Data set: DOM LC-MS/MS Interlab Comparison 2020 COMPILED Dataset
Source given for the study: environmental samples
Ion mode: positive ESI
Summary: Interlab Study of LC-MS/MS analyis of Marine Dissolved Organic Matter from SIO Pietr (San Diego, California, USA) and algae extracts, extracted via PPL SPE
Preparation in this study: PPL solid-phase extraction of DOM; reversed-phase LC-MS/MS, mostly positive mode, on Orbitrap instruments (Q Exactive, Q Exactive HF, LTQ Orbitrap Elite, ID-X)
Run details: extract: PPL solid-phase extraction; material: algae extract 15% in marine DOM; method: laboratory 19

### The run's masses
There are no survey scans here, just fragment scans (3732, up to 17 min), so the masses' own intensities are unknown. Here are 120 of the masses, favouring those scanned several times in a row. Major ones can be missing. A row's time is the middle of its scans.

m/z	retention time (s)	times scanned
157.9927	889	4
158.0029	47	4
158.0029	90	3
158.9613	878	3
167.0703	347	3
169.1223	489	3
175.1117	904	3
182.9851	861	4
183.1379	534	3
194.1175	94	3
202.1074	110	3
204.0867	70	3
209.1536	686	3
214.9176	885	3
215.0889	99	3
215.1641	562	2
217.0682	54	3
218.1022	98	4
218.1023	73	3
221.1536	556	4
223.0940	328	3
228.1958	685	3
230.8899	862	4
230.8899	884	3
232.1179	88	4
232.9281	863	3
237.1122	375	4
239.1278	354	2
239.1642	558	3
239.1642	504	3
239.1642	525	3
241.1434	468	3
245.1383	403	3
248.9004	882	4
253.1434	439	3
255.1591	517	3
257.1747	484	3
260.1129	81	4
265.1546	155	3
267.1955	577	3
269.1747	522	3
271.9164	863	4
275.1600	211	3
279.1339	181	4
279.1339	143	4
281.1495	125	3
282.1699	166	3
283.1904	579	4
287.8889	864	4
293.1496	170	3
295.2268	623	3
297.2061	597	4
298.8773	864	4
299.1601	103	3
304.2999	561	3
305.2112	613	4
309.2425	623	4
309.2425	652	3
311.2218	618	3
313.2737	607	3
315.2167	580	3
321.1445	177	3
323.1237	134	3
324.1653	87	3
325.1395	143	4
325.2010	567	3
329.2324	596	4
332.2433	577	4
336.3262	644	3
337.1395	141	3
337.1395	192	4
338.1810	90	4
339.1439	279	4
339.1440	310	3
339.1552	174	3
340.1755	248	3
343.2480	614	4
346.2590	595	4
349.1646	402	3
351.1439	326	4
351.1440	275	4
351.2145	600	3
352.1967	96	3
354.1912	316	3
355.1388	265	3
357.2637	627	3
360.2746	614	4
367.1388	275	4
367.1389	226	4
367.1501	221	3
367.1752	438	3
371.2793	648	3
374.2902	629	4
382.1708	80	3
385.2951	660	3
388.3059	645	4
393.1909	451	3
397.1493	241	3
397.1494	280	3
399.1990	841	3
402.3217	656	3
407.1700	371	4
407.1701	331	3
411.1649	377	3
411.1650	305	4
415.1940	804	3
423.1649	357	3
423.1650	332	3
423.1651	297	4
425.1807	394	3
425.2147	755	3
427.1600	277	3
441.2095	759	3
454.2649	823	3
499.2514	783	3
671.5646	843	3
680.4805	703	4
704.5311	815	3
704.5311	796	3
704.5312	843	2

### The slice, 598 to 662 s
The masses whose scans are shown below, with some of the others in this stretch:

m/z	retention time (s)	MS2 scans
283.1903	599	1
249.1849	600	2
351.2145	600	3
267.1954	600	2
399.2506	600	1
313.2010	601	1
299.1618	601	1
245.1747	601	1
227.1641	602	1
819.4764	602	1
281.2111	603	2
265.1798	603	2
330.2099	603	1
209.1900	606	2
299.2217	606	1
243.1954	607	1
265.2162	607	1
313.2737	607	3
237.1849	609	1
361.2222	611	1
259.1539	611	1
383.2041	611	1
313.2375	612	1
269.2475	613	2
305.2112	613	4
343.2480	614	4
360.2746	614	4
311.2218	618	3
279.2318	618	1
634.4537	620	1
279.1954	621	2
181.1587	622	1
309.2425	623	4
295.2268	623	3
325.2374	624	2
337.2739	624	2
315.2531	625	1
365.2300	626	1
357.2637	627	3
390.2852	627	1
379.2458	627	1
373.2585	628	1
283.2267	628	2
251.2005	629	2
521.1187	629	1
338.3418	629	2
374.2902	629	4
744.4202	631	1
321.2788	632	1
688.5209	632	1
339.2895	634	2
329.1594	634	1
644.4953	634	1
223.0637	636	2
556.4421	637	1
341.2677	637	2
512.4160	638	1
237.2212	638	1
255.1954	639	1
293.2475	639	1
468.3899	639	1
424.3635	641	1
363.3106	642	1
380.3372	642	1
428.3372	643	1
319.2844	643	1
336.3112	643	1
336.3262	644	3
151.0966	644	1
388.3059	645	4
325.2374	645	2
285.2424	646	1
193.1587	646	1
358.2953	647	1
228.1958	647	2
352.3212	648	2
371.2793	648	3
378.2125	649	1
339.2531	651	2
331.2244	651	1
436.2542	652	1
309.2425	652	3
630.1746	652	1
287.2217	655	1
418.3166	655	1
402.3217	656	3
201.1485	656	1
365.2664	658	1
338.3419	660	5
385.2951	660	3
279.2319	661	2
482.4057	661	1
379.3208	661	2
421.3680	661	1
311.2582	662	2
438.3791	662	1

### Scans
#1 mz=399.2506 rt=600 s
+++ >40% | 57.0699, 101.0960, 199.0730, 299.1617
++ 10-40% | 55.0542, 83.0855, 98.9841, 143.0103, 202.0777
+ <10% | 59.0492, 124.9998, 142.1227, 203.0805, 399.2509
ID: Tri(butoxyethyl)phosphate, CCCCOCCOP(=O)(OCCOCCCC)OCCOCCCC; C18H39O7P, [M+H]+. No standard was run.
Peak formulas, by exact mass: 55.0542 C4H7+; 57.0699 C4H9+ (*CCCC); 59.0492 C3H7O+; 83.0855 C6H11+; 98.9841 H4O4P+; 101.0960 C6H13O+ (*CCOCCCC); 124.9998 C2H6O4P+; 143.0103 C2H8O5P+; 199.0730 C6H16O5P+; 299.1617 C12H28O6P+ (*OP(=O)(OCCOCCCC)OCCOCCCC); 399.2509 precursor
Ranked candidates for C18H39O7P [M+H]+: Tri(butoxyethyl)phosphate, CCCCOCCOP(=O)(OCCOCCCC)OCCOCCCC, p=0.97; not listed, p=0.03

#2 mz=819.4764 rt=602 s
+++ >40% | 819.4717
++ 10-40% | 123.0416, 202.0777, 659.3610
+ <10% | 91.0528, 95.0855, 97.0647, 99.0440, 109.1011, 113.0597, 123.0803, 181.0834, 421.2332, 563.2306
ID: Elutes with scan 1, and the two masses fit one molecule, C18H39O7P, as [M+H]+ there and [2M+Na]+ here. Without that clue: Fragments with one fitting formula: 113.0597 C6H9O2+, 109.1011 C8H13+, 99.0440 C5H7O2+, 97.0647 C6H9O+, 95.0855 C7H11+.

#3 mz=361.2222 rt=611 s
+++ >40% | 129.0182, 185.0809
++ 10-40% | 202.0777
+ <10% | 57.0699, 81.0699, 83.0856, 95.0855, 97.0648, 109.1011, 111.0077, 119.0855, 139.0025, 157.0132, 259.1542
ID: Tentatively Tributyl citrate, CCCCOC(=O)CC(O)(CC(=O)OCCCC)C(=O)OCCCC or a related isomer (C18H32O7, [M+H]+).
Peak formulas, by exact mass: 95.0855 C7H11+; 129.0182 C5H5O4+; 157.0132 C6H5O5+; 185.0809 C9H13O4+ (C9H20O3 lost)
Ranked candidates for C18H32O7 [M+H]+: Tributyl citrate, CCCCOC(=O)CC(O)(CC(=O)OCCCC)C(=O)OCCCC, p=0.12; not listed, p=0.88

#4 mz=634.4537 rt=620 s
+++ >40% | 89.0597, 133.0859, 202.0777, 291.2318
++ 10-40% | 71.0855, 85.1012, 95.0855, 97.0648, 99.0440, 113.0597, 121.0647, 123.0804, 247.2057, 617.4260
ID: Likely Nonoxynol-9, CCCCCCCCCc1ccc(OCCOCCOCCOCCOCCOCCOCCOCCOCCO)cc1 or a close isomer (C33H60O10, [M+NH4]+).
Peak formulas, by exact mass: 71.0855 C5H11+; 85.1012 C6H13+; 89.0597 C4H9O2+; 95.0855 C7H11+; 97.0648 C6H9O+; 99.0440 C5H7O2+; 113.0597 C6H9O2+; 121.0647 C8H9O+; 133.0859 C6H13O3+; 247.2057 C17H27O+; 291.2318 C19H31O2+; 617.4260 C33H61O10+ (NH3 lost)
Ranked candidates for C33H60O10 [M+NH4]+: Nonoxynol-9, CCCCCCCCCc1ccc(OCCOCCOCCOCCOCCOCCOCCOCCOCCO)cc1, p=0.25; not listed, p=0.75

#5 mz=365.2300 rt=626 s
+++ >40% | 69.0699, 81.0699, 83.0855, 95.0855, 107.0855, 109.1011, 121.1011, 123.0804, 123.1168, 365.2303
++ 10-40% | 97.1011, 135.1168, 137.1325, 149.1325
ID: Best ion formula, uncertain: C19H34NaO5+.
Peak formulas, by exact mass: 69.0699 C5H9+; 81.0699 C6H9+; 83.0855 C6H11+; 95.0855 C7H11+; 97.1011 C7H13+; 107.0855 C8H11+; 109.1011 C8H13+; 123.1168 C9H15+; 135.1168 C10H15+; 137.1325 C10H17+; 149.1325 C11H17+; 365.2303 precursor

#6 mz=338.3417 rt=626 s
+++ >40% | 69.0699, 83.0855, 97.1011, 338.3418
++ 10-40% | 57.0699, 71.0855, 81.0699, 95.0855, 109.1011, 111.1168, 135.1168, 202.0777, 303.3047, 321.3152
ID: Ion C22H44NO+, likely [M+H]+ of C22H43NO; structure open.
Peak formulas, by exact mass: 57.0699 C4H9+; 69.0699 C5H9+; 71.0855 C5H11+; 81.0699 C6H9+; 83.0855 C6H11+; 95.0855 C7H11+; 97.1011 C7H13+; 109.1011 C8H13+; 111.1168 C8H15+; 135.1168 C10H15+; 303.3047 C22H39+ (H2O + NH3 lost); 321.3152 C22H41O+ (NH3 lost); 338.3418 precursor

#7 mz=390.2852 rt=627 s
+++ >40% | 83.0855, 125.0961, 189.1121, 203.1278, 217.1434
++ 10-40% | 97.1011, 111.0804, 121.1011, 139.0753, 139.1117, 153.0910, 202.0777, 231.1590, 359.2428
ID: Ion C20H40NO6+, likely [M+NH4]+ of C20H36O6; structure open.
Peak formulas, by exact mass: 83.0855 C6H11+; 97.1011 C7H13+; 111.0804 C7H11O+; 125.0961 C8H13O+; 139.0753 C8H11O2+; 139.1117 C9H15O+; 153.0910 C9H13O2+; 189.1121 C9H17O4+; 203.1278 C10H19O4+ (C10H21NO2 lost); 217.1434 C11H21O4+ (C9H19NO2 lost); 231.1590 C12H23O4+ (C8H17NO2 lost); 359.2428 C19H35O6+ (CH5N lost)

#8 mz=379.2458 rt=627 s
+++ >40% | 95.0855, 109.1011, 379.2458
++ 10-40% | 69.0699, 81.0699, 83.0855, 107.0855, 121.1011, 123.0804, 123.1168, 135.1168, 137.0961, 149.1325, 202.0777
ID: Best ion formula, uncertain: C20H36NaO5+. Another ion of the same compound would help confirm this.
Peak formulas, by exact mass: 69.0699 C5H9+; 81.0699 C6H9+; 83.0855 C6H11+; 95.0855 C7H11+; 107.0855 C8H11+; 109.1011 C8H13+; 123.1168 C9H15+; 135.1168 C10H15+; 137.0961 C9H13O+; 149.1325 C11H17+; 379.2458 precursor

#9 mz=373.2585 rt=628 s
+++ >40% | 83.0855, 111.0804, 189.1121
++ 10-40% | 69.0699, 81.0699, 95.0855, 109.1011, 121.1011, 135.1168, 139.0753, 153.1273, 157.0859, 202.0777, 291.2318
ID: Appears at about the same time as scan 7, and the two masses fit one molecule, C20H36O6, as [M+NH4]+ there and [M+H]+ here. That would make the ion C20H37O6+.
Peak formulas, by exact mass: 69.0699 C5H9+; 81.0699 C6H9+; 83.0855 C6H11+; 95.0855 C7H11+; 109.1011 C8H13+; 111.0804 C7H11O+; 135.1168 C10H15+; 139.0753 C8H11O2+; 153.1273 C10H17O+; 157.0859 C8H13O3+; 189.1121 C9H17O4+ (C11H20O2 lost); 291.2318 C19H31O2+

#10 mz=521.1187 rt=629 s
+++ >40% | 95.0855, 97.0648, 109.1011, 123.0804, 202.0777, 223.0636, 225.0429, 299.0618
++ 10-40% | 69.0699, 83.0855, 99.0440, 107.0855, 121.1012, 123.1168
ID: Fragments with one fitting formula: 123.1168 C9H15+, 109.1011 C8H13+, 107.0855 C8H11+, 99.0440 C5H7O2+, 97.0648 C6H9O+, 95.0855 C7H11+, 83.0855 C6H11+, 69.0699 C5H9+.

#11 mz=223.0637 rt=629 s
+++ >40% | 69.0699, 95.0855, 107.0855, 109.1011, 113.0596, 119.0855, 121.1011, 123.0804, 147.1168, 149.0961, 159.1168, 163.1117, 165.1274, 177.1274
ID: Fragments with one fitting formula: 119.0855 C9H11+, 113.0596 C6H9O2+, 107.0855 C8H11+, 95.0855 C7H11+, 69.0699 C5H9+.

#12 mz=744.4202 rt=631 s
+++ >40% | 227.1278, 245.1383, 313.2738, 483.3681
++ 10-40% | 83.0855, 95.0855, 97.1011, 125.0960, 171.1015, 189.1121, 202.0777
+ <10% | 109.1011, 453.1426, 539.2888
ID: Tentatively the lipid SQDG 25:1;O2 (C34H62O14S, [M+NH4]+).
Peak formulas, by exact mass: 83.0855 C6H11+; 95.0855 C7H11+; 97.1011 C7H13+; 109.1011 C8H13+; 125.0960 C8H13O+; 171.1015 C9H15O3+; 189.1121 C9H17O4+; 227.1278 C12H19O4+; 245.1383 C12H21O5+; 313.2738 C19H37O3+; 483.3681 C28H51O6+; 539.2888 C25H47O10S+

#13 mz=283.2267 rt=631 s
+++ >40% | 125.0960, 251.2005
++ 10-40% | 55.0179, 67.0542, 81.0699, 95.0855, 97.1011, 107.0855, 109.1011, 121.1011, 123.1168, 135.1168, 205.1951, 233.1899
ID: Tentatively the lipid FA 16:2;O methyl ester (C17H30O3, [M+H]+).
Peak formulas, by exact mass: 55.0179 C3H3O+; 67.0542 C5H7+; 81.0699 C6H9+; 95.0855 C7H11+ (C10H20O3 lost); 97.1011 C7H13+ (C10H18O3 lost); 107.0855 C8H11+ (C9H20O3 lost); 109.1011 C8H13+ (C9H18O3 lost); 123.1168 C9H15+ (C8H16O3 lost); 125.0960 C8H13O+ (C9H18O2 lost); 135.1168 C10H15+ (C7H16O3 lost); 205.1951 C15H25+ (C2H6O3 lost); 233.1899 C16H25O+; 251.2005 C16H27O2+ (CH4O lost)

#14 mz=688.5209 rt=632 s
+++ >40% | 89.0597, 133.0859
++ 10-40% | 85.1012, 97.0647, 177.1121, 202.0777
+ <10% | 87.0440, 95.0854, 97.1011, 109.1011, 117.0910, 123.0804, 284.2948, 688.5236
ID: Tentatively CCCCCCCCCCCCOCCOCCOCCOCCOCCOCCOCCOCCOCCOCCOCCO or a related isomer (C34H70O12, [M+NH4]+).
Peak formulas, by exact mass: 85.1012 C6H13+; 87.0440 C4H7O2+; 89.0597 C4H9O2+; 95.0854 C7H11+; 97.0647 C6H9O+; 97.1011 C7H13+; 109.1011 C8H13+; 117.0910 C6H13O2+; 133.0859 C6H13O3+; 177.1121 C8H17O4+; 284.2948 C18H38NO+; 688.5236 precursor
Ranked candidates for C34H70O12 [M+NH4]+: CCCCCCCCCCCCOCCOCCOCCOCCOCCOCCOCCOCCOCCOCCOCCO, p=0.42; not listed, p=0.58

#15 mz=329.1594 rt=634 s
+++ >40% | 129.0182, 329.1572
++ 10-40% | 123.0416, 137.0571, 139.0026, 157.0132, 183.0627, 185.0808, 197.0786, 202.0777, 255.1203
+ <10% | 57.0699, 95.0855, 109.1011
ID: Fragments with one fitting formula: 157.0132 C6H5O5+, 129.0182 C5H5O4+, 109.1011 C8H13+, 95.0855 C7H11+, 57.0699 C4H9+. Formula candidates: C16H25O7+ 0.20.

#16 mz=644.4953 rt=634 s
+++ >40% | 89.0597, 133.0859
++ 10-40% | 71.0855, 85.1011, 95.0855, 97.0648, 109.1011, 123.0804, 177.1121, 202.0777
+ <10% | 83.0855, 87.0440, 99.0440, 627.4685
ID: Tentatively CCCCCCCCCCCCOCCOCCOCCOCCOCCOCCOCCOCCOCCOCCO or a related isomer (C32H66O11, [M+NH4]+).
Peak formulas, by exact mass: 71.0855 C5H11+; 83.0855 C6H11+; 85.1011 C6H13+; 87.0440 C4H7O2+; 89.0597 C4H9O2+; 95.0855 C7H11+; 97.0648 C6H9O+; 99.0440 C5H7O2+; 109.1011 C8H13+; 133.0859 C6H13O3+; 177.1121 C8H17O4+; 627.4685 C32H67O11+ (NH3 lost)

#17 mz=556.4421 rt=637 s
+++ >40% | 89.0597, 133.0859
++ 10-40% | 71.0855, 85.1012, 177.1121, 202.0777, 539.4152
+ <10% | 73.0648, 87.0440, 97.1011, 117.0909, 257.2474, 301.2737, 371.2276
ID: Tentatively Octaethylene glycol monododecyl ether, CCCCCCCCCCCCOCCOCCOCCOCCOCCOCCOCCOCCO or a related isomer (C28H58O9, [M+NH4]+).
Peak formulas, by exact mass: 71.0855 C5H11+; 73.0648 C4H9O+; 85.1012 C6H13+; 87.0440 C4H7O2+; 89.0597 C4H9O2+; 97.1011 C7H13+; 117.0909 C6H13O2+; 133.0859 C6H13O3+; 177.1121 C8H17O4+; 257.2474 C16H33O2+; 301.2737 C18H37O3+; 371.2276 C16H35O9+ (C12H27N lost); 539.4152 C28H59O9+ (NH3 lost)

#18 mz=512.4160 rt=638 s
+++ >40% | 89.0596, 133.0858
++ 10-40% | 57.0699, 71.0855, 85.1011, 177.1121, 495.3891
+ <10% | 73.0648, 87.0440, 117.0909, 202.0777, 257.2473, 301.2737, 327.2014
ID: Tentatively Dodecylheptaglycol, CCCCCCCCCCCCOCCOCCOCCOCCOCCOCCOCCO or a related isomer (C26H54O8, [M+NH4]+).
Peak formulas, by exact mass: 57.0699 C4H9+; 71.0855 C5H11+; 73.0648 C4H9O+; 85.1011 C6H13+; 87.0440 C4H7O2+; 89.0596 C4H9O2+; 117.0909 C6H13O2+; 133.0858 C6H13O3+; 177.1121 C8H17O4+; 257.2473 C16H33O2+; 327.2014 C14H31O8+ (C12H27N lost); 495.3891 C26H55O8+ (NH3 lost)
Ranked candidates for C26H54O8 [M+NH4]+: Dodecylheptaglycol, CCCCCCCCCCCCOCCOCCOCCOCCOCCOCCOCCO, p=0.43; not listed, p=0.57

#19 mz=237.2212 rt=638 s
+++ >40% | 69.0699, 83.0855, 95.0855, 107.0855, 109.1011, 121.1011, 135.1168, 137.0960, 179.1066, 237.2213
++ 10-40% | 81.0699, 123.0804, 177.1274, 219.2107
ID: Ion formula C16H29O+; adduct and structure open.
Peak formulas, by exact mass: 69.0699 C5H9+ (C11H20O lost); 81.0699 C6H9+ (C10H20O lost); 83.0855 C6H11+ (C10H18O lost); 95.0855 C7H11+ (C9H18O lost); 107.0855 C8H11+ (C8H18O lost); 109.1011 C8H13+ (C8H16O lost); 135.1168 C10H15+ (C6H14O lost); 137.0960 C9H13O+ (C7H16 lost); 219.2107 C16H27+ (H2O lost); 237.2213 precursor

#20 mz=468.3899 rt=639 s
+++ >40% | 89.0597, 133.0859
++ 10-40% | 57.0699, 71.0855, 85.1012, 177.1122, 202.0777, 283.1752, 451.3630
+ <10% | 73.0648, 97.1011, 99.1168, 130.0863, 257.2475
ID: Tentatively Hexaethylene glycol monododecyl ether, CCCCCCCCCCCCOCCOCCOCCOCCOCCOCCO or a related isomer (C24H50O7, [M+NH4]+).
Peak formulas, by exact mass: 57.0699 C4H9+; 71.0855 C5H11+; 73.0648 C4H9O+; 85.1012 C6H13+; 257.2475 C16H33O2+; 283.1752 C12H27O7+ (C12H27N lost); 451.3630 C24H51O7+ (NH3 lost)

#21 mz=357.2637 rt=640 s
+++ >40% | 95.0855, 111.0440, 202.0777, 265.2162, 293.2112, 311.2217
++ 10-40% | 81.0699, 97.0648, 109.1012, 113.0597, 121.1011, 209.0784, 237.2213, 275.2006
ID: Ion C20H37O5+, likely [M+H]+ of C20H36O5; structure open.
Peak formulas, by exact mass: 81.0699 C6H9+; 95.0855 C7H11+; 97.0648 C6H9O+; 109.1012 C8H13+; 111.0440 C6H7O2+; 113.0597 C6H9O2+; 237.2213 C16H29O+ (C4H8O4 lost); 265.2162 C17H29O2+ (C3H8O3 lost); 275.2006 C18H27O2+; 293.2112 C18H29O3+; 311.2217 C18H31O4+ (C2H6O lost)

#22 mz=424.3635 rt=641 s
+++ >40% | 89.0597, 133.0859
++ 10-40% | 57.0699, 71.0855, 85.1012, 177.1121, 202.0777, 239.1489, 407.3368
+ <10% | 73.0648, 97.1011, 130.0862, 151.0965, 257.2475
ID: Likely Laureth-5, CCCCCCCCCCCCOCCOCCOCCOCCOCCO or a close isomer (C22H46O6, [M+NH4]+).
Peak formulas, by exact mass: 57.0699 C4H9+; 71.0855 C5H11+; 85.1012 C6H13+; 151.0965 C6H15O4+; 239.1489 C10H23O6+ (C12H27N lost); 407.3368 C22H47O6+ (NH3 lost)

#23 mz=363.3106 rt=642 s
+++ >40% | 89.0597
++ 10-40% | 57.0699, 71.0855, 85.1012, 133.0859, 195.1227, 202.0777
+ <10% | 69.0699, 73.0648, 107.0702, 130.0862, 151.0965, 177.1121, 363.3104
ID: [M+H]+ of C20H42O5. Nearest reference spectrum 3,6,9,12-Tetraoxatetracosan-1-ol, CCCCCCCCCCCCOCCOCCOCCOCCO; the fit is partial, so an isomer is as likely. Chain isomers are possible.
Peak formulas, by exact mass: 57.0699 C4H9+; 69.0699 C5H9+; 71.0855 C5H11+; 73.0648 C4H9O+; 85.1012 C6H13+; 107.0702 C4H11O3+; 151.0965 C6H15O4+; 195.1227 C8H19O5+ (C12H24 lost); 363.3104 precursor

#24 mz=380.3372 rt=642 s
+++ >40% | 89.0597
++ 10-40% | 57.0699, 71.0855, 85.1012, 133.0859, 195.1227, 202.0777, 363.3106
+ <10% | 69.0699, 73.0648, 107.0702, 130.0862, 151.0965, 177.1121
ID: Appears at about the same time as scan 23, and together they fit one molecule, C20H42O5, as [M+H]+ there and [M+NH4]+ here. Tentatively 3,6,9,12-Tetraoxatetracosan-1-ol, CCCCCCCCCCCCOCCOCCOCCOCCO or a related isomer (C20H42O5, [M+NH4]+). Class: Organooxygen compounds.
Peak formulas, by exact mass: 57.0699 C4H9+; 71.0855 C5H11+; 85.1012 C6H13+; 107.0702 C4H11O3+; 151.0965 C6H15O4+; 195.1227 C8H19O5+ (C12H27N lost); 363.3106 C20H43O5+ (NH3 lost)

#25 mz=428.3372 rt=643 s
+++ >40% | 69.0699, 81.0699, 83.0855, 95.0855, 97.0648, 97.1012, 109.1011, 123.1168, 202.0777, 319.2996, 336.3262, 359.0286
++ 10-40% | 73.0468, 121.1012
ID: Best ion formula, uncertain: C24H46NO5+.
Peak formulas, by exact mass: 69.0699 C5H9+; 81.0699 C6H9+; 83.0855 C6H11+; 95.0855 C7H11+; 97.0648 C6H9O+; 97.1012 C7H13+; 109.1011 C8H13+; 123.1168 C9H15+; 319.2996 C22H39O+ (C2H7NO4 lost); 336.3262 C22H42NO+ (C2H4O4 lost)

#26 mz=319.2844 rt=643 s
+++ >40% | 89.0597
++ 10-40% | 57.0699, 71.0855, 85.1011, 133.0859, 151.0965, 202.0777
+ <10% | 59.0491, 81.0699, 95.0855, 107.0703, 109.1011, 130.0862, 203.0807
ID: C18H38O4, seen as [M+H]+. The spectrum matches Triethylene Glycol Monododecyl Ether, CCCCCCCCCCCCOCCOCCOCCO (MSI level 2). The spectrum does not place double bonds or branches.
Peak formulas, by exact mass: 57.0699 C4H9+; 71.0855 C5H11+; 85.1011 C6H13+; 107.0703 C4H11O3+; 151.0965 C6H15O4+ (C12H24 lost)

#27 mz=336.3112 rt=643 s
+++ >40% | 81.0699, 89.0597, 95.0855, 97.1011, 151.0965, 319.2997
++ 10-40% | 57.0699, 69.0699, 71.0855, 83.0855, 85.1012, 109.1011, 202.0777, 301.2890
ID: Comes out with scan 26, and together they fit one molecule, C18H38O4, as [M+H]+ there and [M+NH4]+ here. Likely Triethylene Glycol Monododecyl Ether, CCCCCCCCCCCCOCCOCCOCCO or a close isomer (C18H38O4, [M+NH4]+).
Peak formulas, by exact mass: 57.0699 C4H9+; 69.0699 C5H9+; 71.0855 C5H11+; 81.0699 C6H9+; 83.0855 C6H11+; 85.1012 C6H13+; 95.0855 C7H11+; 97.1011 C7H13+; 109.1011 C8H13+; 151.0965 C6H15O4+ (C12H27N lost)

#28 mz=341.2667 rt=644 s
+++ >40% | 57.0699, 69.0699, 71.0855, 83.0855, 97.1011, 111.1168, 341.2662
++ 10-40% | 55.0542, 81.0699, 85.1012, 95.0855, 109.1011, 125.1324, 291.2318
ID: Tentatively Triethylene Glycol Monododecyl Ether, CCCCCCCCCCCCOCCOCCOCCO or a related isomer (C18H38O4, [M+Na]+). Another ion of the same compound would help confirm this.
Peak formulas, by exact mass: 55.0542 C4H7+; 57.0699 C4H9+; 69.0699 C5H9+; 71.0855 C5H11+; 81.0699 C6H9+; 83.0855 C6H11+; 85.1012 C6H13+; 95.0855 C7H11+; 97.1011 C7H13+; 109.1011 C8H13+; 111.1168 C8H15+; 125.1324 C9H17+; 341.2662 precursor

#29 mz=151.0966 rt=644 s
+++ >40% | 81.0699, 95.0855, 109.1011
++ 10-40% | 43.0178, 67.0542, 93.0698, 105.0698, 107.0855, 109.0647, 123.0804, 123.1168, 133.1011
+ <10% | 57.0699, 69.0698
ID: Ion formula C6H15O4+; adduct and structure open. May be an in-source fragment. Much of the strong signal is not assigned to this ion.

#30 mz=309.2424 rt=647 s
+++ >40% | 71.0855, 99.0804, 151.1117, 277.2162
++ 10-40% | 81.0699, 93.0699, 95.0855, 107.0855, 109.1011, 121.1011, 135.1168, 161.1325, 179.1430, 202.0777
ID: Tentatively the lipid FA 18:3;O methyl ester (C19H32O3, [M+H]+).
Peak formulas, by exact mass: 71.0855 C5H11+; 81.0699 C6H9+; 93.0699 C7H9+; 95.0855 C7H11+; 99.0804 C6H11O+; 107.0855 C8H11+; 109.1011 C8H13+; 135.1168 C10H15+ (C9H18O3 lost); 151.1117 C10H15O+ (C9H18O2 lost); 161.1325 C12H17+ (C7H16O3 lost); 179.1430 C12H19O+ (C7H14O2 lost); 277.2162 C18H29O2+ (CH4O lost)

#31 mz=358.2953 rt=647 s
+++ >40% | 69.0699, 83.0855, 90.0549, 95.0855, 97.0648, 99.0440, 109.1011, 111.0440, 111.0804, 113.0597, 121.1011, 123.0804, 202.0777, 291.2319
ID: Ion formula C20H40NO4+; adduct and structure open.
Peak formulas, by exact mass: 69.0699 C5H9+; 83.0855 C6H11+; 95.0855 C7H11+; 97.0648 C6H9O+; 99.0440 C5H7O2+; 109.1011 C8H13+; 111.0440 C6H7O2+; 111.0804 C7H11O+; 113.0597 C6H9O2+; 291.2319 C19H31O2+

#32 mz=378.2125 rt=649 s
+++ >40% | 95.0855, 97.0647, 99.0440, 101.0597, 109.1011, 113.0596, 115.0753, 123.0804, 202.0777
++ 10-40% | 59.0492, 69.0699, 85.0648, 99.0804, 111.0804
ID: Ion C17H32NO8+, likely [M+NH4]+ of C17H28O8; structure open.
Peak formulas, by exact mass: 59.0492 C3H7O+; 69.0699 C5H9+; 85.0648 C5H9O+; 95.0855 C7H11+; 97.0647 C6H9O+; 99.0440 C5H7O2+; 99.0804 C6H11O+; 101.0597 C5H9O2+; 109.1011 C8H13+; 111.0804 C7H11O+; 113.0596 C6H9O2+; 115.0753 C6H11O2+
Ranked candidates for C17H28O8 [M+NH4]+: C(OCC(COCC1CO1)(COCC1CO1)COCC1CO1)C1CO1, p=0.13; not listed, p=0.87

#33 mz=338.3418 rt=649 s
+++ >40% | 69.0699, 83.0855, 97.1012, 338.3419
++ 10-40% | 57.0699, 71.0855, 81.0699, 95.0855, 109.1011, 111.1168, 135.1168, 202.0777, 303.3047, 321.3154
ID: Ion C22H44NO+, likely [M+H]+ of C22H43NO; structure open.
Peak formulas, by exact mass: 57.0699 C4H9+; 69.0699 C5H9+; 71.0855 C5H11+; 81.0699 C6H9+; 83.0855 C6H11+; 95.0855 C7H11+; 97.1012 C7H13+; 109.1011 C8H13+; 111.1168 C8H15+; 135.1168 C10H15+; 303.3047 C22H39+ (H2O + NH3 lost); 321.3154 C22H41O+ (NH3 lost); 338.3419 precursor

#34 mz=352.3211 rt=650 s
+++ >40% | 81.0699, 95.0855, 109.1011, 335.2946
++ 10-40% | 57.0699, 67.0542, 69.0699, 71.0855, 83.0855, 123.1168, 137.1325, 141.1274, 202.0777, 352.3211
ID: Tentatively the lipid FA 22:3 (C22H38O2, [M+NH4]+).
Peak formulas, by exact mass: 57.0699 C4H9+; 67.0542 C5H7+; 69.0699 C5H9+; 71.0855 C5H11+; 81.0699 C6H9+; 83.0855 C6H11+; 95.0855 C7H11+; 109.1011 C8H13+; 123.1168 C9H15+; 137.1325 C10H17+; 141.1274 C9H17O+; 335.2946 C22H39O2+ (NH3 lost); 352.3211 precursor

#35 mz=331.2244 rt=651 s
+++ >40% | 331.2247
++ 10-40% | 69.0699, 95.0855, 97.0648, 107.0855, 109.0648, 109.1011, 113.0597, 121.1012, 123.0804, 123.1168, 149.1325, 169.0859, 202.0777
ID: Appears at about the same time as scan 30, and together they fit one molecule, C19H32O3, as [M+H]+ there and [M+Na]+ here. That would make the ion C19H32NaO3+.
Peak formulas, by exact mass: 69.0699 C5H9+; 95.0855 C7H11+; 97.0648 C6H9O+; 107.0855 C8H11+; 109.0648 C7H9O+; 109.1011 C8H13+; 113.0597 C6H9O2+; 123.1168 C9H15+; 149.1325 C11H17+ (C8H15NaO3 lost); 169.0859 C9H13O3+ (C10H19Na lost); 331.2247 precursor

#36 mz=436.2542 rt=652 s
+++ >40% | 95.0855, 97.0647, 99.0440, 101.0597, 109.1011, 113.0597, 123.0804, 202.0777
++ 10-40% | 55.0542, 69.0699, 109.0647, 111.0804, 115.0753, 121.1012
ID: Ion C20H38NO9+, likely [M+NH4]+ of C20H34O9; structure open.
Peak formulas, by exact mass: 55.0542 C4H7+; 69.0699 C5H9+; 95.0855 C7H11+; 97.0647 C6H9O+; 99.0440 C5H7O2+; 101.0597 C5H9O2+; 109.0647 C7H9O+; 109.1011 C8H13+; 111.0804 C7H11O+; 113.0597 C6H9O2+; 115.0753 C6H11O2+

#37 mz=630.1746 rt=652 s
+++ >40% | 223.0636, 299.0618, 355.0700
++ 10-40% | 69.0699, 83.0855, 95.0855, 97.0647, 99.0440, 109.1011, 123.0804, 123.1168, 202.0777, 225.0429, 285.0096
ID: Fragments with one fitting formula: 123.1168 C9H15+, 109.1011 C8H13+, 99.0440 C5H7O2+, 97.0647 C6H9O+, 95.0855 C7H11+, 83.0855 C6H11+, 69.0699 C5H9+.

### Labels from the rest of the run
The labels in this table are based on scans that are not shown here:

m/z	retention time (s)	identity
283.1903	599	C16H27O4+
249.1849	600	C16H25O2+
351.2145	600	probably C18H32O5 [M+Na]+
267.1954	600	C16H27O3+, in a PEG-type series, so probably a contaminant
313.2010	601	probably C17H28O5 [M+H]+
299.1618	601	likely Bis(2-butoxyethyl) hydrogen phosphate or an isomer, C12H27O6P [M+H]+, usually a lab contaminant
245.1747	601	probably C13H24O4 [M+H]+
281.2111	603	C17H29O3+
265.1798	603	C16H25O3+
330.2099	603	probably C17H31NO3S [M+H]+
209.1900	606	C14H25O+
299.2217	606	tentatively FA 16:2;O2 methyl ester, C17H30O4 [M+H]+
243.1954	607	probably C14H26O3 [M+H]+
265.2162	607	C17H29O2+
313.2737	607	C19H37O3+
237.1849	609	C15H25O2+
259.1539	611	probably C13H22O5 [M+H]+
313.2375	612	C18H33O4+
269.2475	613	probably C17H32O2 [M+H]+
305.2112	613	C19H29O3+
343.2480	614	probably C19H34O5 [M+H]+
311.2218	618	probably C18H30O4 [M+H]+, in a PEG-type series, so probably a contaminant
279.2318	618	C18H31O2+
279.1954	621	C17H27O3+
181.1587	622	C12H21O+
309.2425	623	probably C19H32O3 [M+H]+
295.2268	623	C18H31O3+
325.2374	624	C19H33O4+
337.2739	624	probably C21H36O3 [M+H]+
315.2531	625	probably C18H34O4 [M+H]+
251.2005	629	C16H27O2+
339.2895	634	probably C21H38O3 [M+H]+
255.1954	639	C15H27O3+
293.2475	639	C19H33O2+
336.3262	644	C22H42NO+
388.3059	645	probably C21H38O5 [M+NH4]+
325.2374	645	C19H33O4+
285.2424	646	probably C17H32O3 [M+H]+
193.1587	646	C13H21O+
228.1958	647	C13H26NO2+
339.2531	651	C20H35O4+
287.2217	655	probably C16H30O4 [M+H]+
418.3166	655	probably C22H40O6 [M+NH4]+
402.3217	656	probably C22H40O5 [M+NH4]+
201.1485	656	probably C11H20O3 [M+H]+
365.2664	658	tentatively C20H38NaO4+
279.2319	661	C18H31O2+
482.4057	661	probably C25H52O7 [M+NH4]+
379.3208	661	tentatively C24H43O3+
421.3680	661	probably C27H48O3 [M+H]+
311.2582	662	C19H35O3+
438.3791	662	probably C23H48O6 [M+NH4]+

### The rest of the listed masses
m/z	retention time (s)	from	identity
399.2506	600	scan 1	Tri(butoxyethyl)phosphate, C18H39O7P [M+H]+, usually a lab contaminant
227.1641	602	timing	probably [M+H-H2O]+ of the molecule that gives 245.1747 (C13H24O4)
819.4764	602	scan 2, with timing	probably [2M+Na]+ of the molecule that gives 399.2506 (Tri(butoxyethyl)phosphate), usually a lab contaminant
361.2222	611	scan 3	tentatively Tributyl citrate or an isomer, C18H32O7 [M+H]+, usually a lab contaminant
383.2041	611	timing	probably [M+Na]+ of the molecule that gives 361.2222 (tentatively Tributyl citrate or an isomer), usually a lab contaminant
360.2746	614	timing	probably [M+NH4]+ of the molecule that gives 343.2480 (C19H34O5)
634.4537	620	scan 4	likely Nonoxynol-9 or an isomer, C33H60O10 [M+NH4]+, usually a lab contaminant
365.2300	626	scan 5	tentatively C19H34NaO5+
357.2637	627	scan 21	probably C20H36O5 [M+H]+
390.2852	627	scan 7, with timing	probably [M+NH4]+ of the molecule that gives 373.2585 (C20H36O6)
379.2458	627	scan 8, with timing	probably [M+Na]+ of the molecule that gives 357.2637 (C20H36O5)
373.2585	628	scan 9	probably C20H36O6 [M+H]+
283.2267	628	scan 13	tentatively FA 16:2;O methyl ester, C17H30O3 [M+H]+
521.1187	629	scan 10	unknown
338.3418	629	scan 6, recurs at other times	probably C22H43NO [M+H]+ (perhaps background, or a peak's tail)
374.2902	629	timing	probably [M+NH4]+ of the molecule that gives 357.2637 (C20H36O5)
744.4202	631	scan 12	tentatively SQDG 25:1;O2, C34H62O14S [M+NH4]+
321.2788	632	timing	probably [M+H-H2O]+ of the molecule that gives 339.2895 (C21H38O3)
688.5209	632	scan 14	tentatively CCCCCCCCCCCCOCCOCCOCCOCCOCCOCCOCCOCCOCCOCCOCCO or an isomer, C34H70O12 [M+NH4]+, usually a lab contaminant
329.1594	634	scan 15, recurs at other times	unknown (perhaps background, or a peak's tail)
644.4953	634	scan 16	tentatively CCCCCCCCCCCCOCCOCCOCCOCCOCCOCCOCCOCCOCCOCCO or an isomer, C32H66O11 [M+NH4]+, usually a lab contaminant
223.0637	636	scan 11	unknown
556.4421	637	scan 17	tentatively Octaethylene glycol monododecyl ether or an isomer, C28H58O9 [M+NH4]+, usually a lab contaminant
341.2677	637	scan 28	tentatively Triethylene Glycol Monododecyl Ether or an isomer, C18H38O4 [M+Na]+, usually a lab contaminant
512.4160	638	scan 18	tentatively Dodecylheptaglycol or an isomer, C26H54O8 [M+NH4]+, usually a lab contaminant
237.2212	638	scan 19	C16H29O+
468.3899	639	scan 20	tentatively Hexaethylene glycol monododecyl ether or an isomer, C24H50O7 [M+NH4]+, usually a lab contaminant
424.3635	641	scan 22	likely Laureth-5 or an isomer, C22H46O6 [M+NH4]+, usually a lab contaminant
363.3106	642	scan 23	tentatively 3,6,9,12-Tetraoxatetracosan-1-ol or an isomer, C20H42O5 [M+H]+, usually a lab contaminant
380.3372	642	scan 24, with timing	probably [M+NH4]+ of the molecule that gives 363.3106 (tentatively 3,6,9,12-Tetraoxatetracosan-1-ol or an isomer), usually a lab contaminant
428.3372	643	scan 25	tentatively C24H46NO5+
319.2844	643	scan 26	putatively Triethylene Glycol Monododecyl Ether or an isomer, C18H38O4 [M+H]+, usually a lab contaminant
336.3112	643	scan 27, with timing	probably [M+NH4]+ of the molecule that gives 319.2844 (putatively Triethylene Glycol Monododecyl Ether or an isomer), usually a lab contaminant
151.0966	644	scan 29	probably C6H15O4+ (the spectrum may be mixed)
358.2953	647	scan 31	C20H40NO4+
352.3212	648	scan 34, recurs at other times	tentatively FA 22:3, C22H38O2 [M+NH4]+ (perhaps background, or a peak's tail)
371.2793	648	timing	probably [M+H]+ of the molecule that gives 388.3059 (C21H38O5)
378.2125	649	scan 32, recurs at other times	probably C17H28O8 [M+NH4]+ (perhaps background, or a peak's tail)
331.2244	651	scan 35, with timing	probably [M+Na]+ of the molecule that gives 309.2425 (tentatively FA 18:3;O methyl ester)
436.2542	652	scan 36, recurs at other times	probably C20H34O9 [M+NH4]+ (perhaps background, or a peak's tail)
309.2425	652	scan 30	tentatively FA 18:3;O methyl ester, C19H32O3 [M+H]+
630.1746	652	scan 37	unknown
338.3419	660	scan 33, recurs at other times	probably C22H43NO [M+H]+ (perhaps background, or a peak's tail)
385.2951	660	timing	probably [M+H]+ of the molecule that gives 402.3217 (C22H40O5)

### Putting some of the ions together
- At 600 s, 2 masses probably come from one molecule, Tri(butoxyethyl)phosphate (C18H39O7P), usually a lab contaminant: 399.2506 [M+H]+ and 819.4764 [2M+Na]+.
- At 601 s, 2 masses probably come from one molecule, C13H24O4: 245.1747 [M+H]+ and 227.1641 [M+H-H2O]+.
- At 611 s, 2 masses probably come from one molecule, tentatively Tributyl citrate or an isomer (C18H32O7), usually a lab contaminant: 361.2222 [M+H]+ and 383.2041 [M+Na]+.
- At 614 s, 2 masses probably come from one molecule, C19H34O5: 343.2480 [M+H]+ and 360.2746 [M+NH4]+.
- At 627 s, 3 masses probably come from one molecule, C20H36O5: 357.2637 [M+H]+, 379.2458 [M+Na]+ and 374.2902 [M+NH4]+.
- At 628 s, 2 masses probably come from one molecule, C20H36O6: 373.2585 [M+H]+ and 390.2852 [M+NH4]+.
- At 634 s, 2 masses probably come from one molecule, C21H38O3: 339.2895 [M+H]+ and 321.2788 [M+H-H2O]+.
- At 642 s, 2 masses probably come from one molecule, tentatively 3,6,9,12-Tetraoxatetracosan-1-ol or an isomer (C20H42O5), usually a lab contaminant: 363.3106 [M+H]+ and 380.3372 [M+NH4]+.
- At 643 s, 2 masses probably come from one molecule, putatively Triethylene Glycol Monododecyl Ether or an isomer (C18H38O4), usually a lab contaminant: 319.2844 [M+H]+ and 336.3112 [M+NH4]+.
- At 645 s, 2 masses probably come from one molecule, C21H38O5: 388.3059 [M+NH4]+ and 371.2793 [M+H]+.
- At 652 s, 2 masses probably come from one molecule, tentatively FA 18:3;O methyl ester (C19H32O3): 309.2425 [M+H]+ and 331.2244 [M+Na]+.
- At 656 s, 2 masses probably come from one molecule, C22H40O5: 402.3217 [M+NH4]+ and 385.2951 [M+H]+.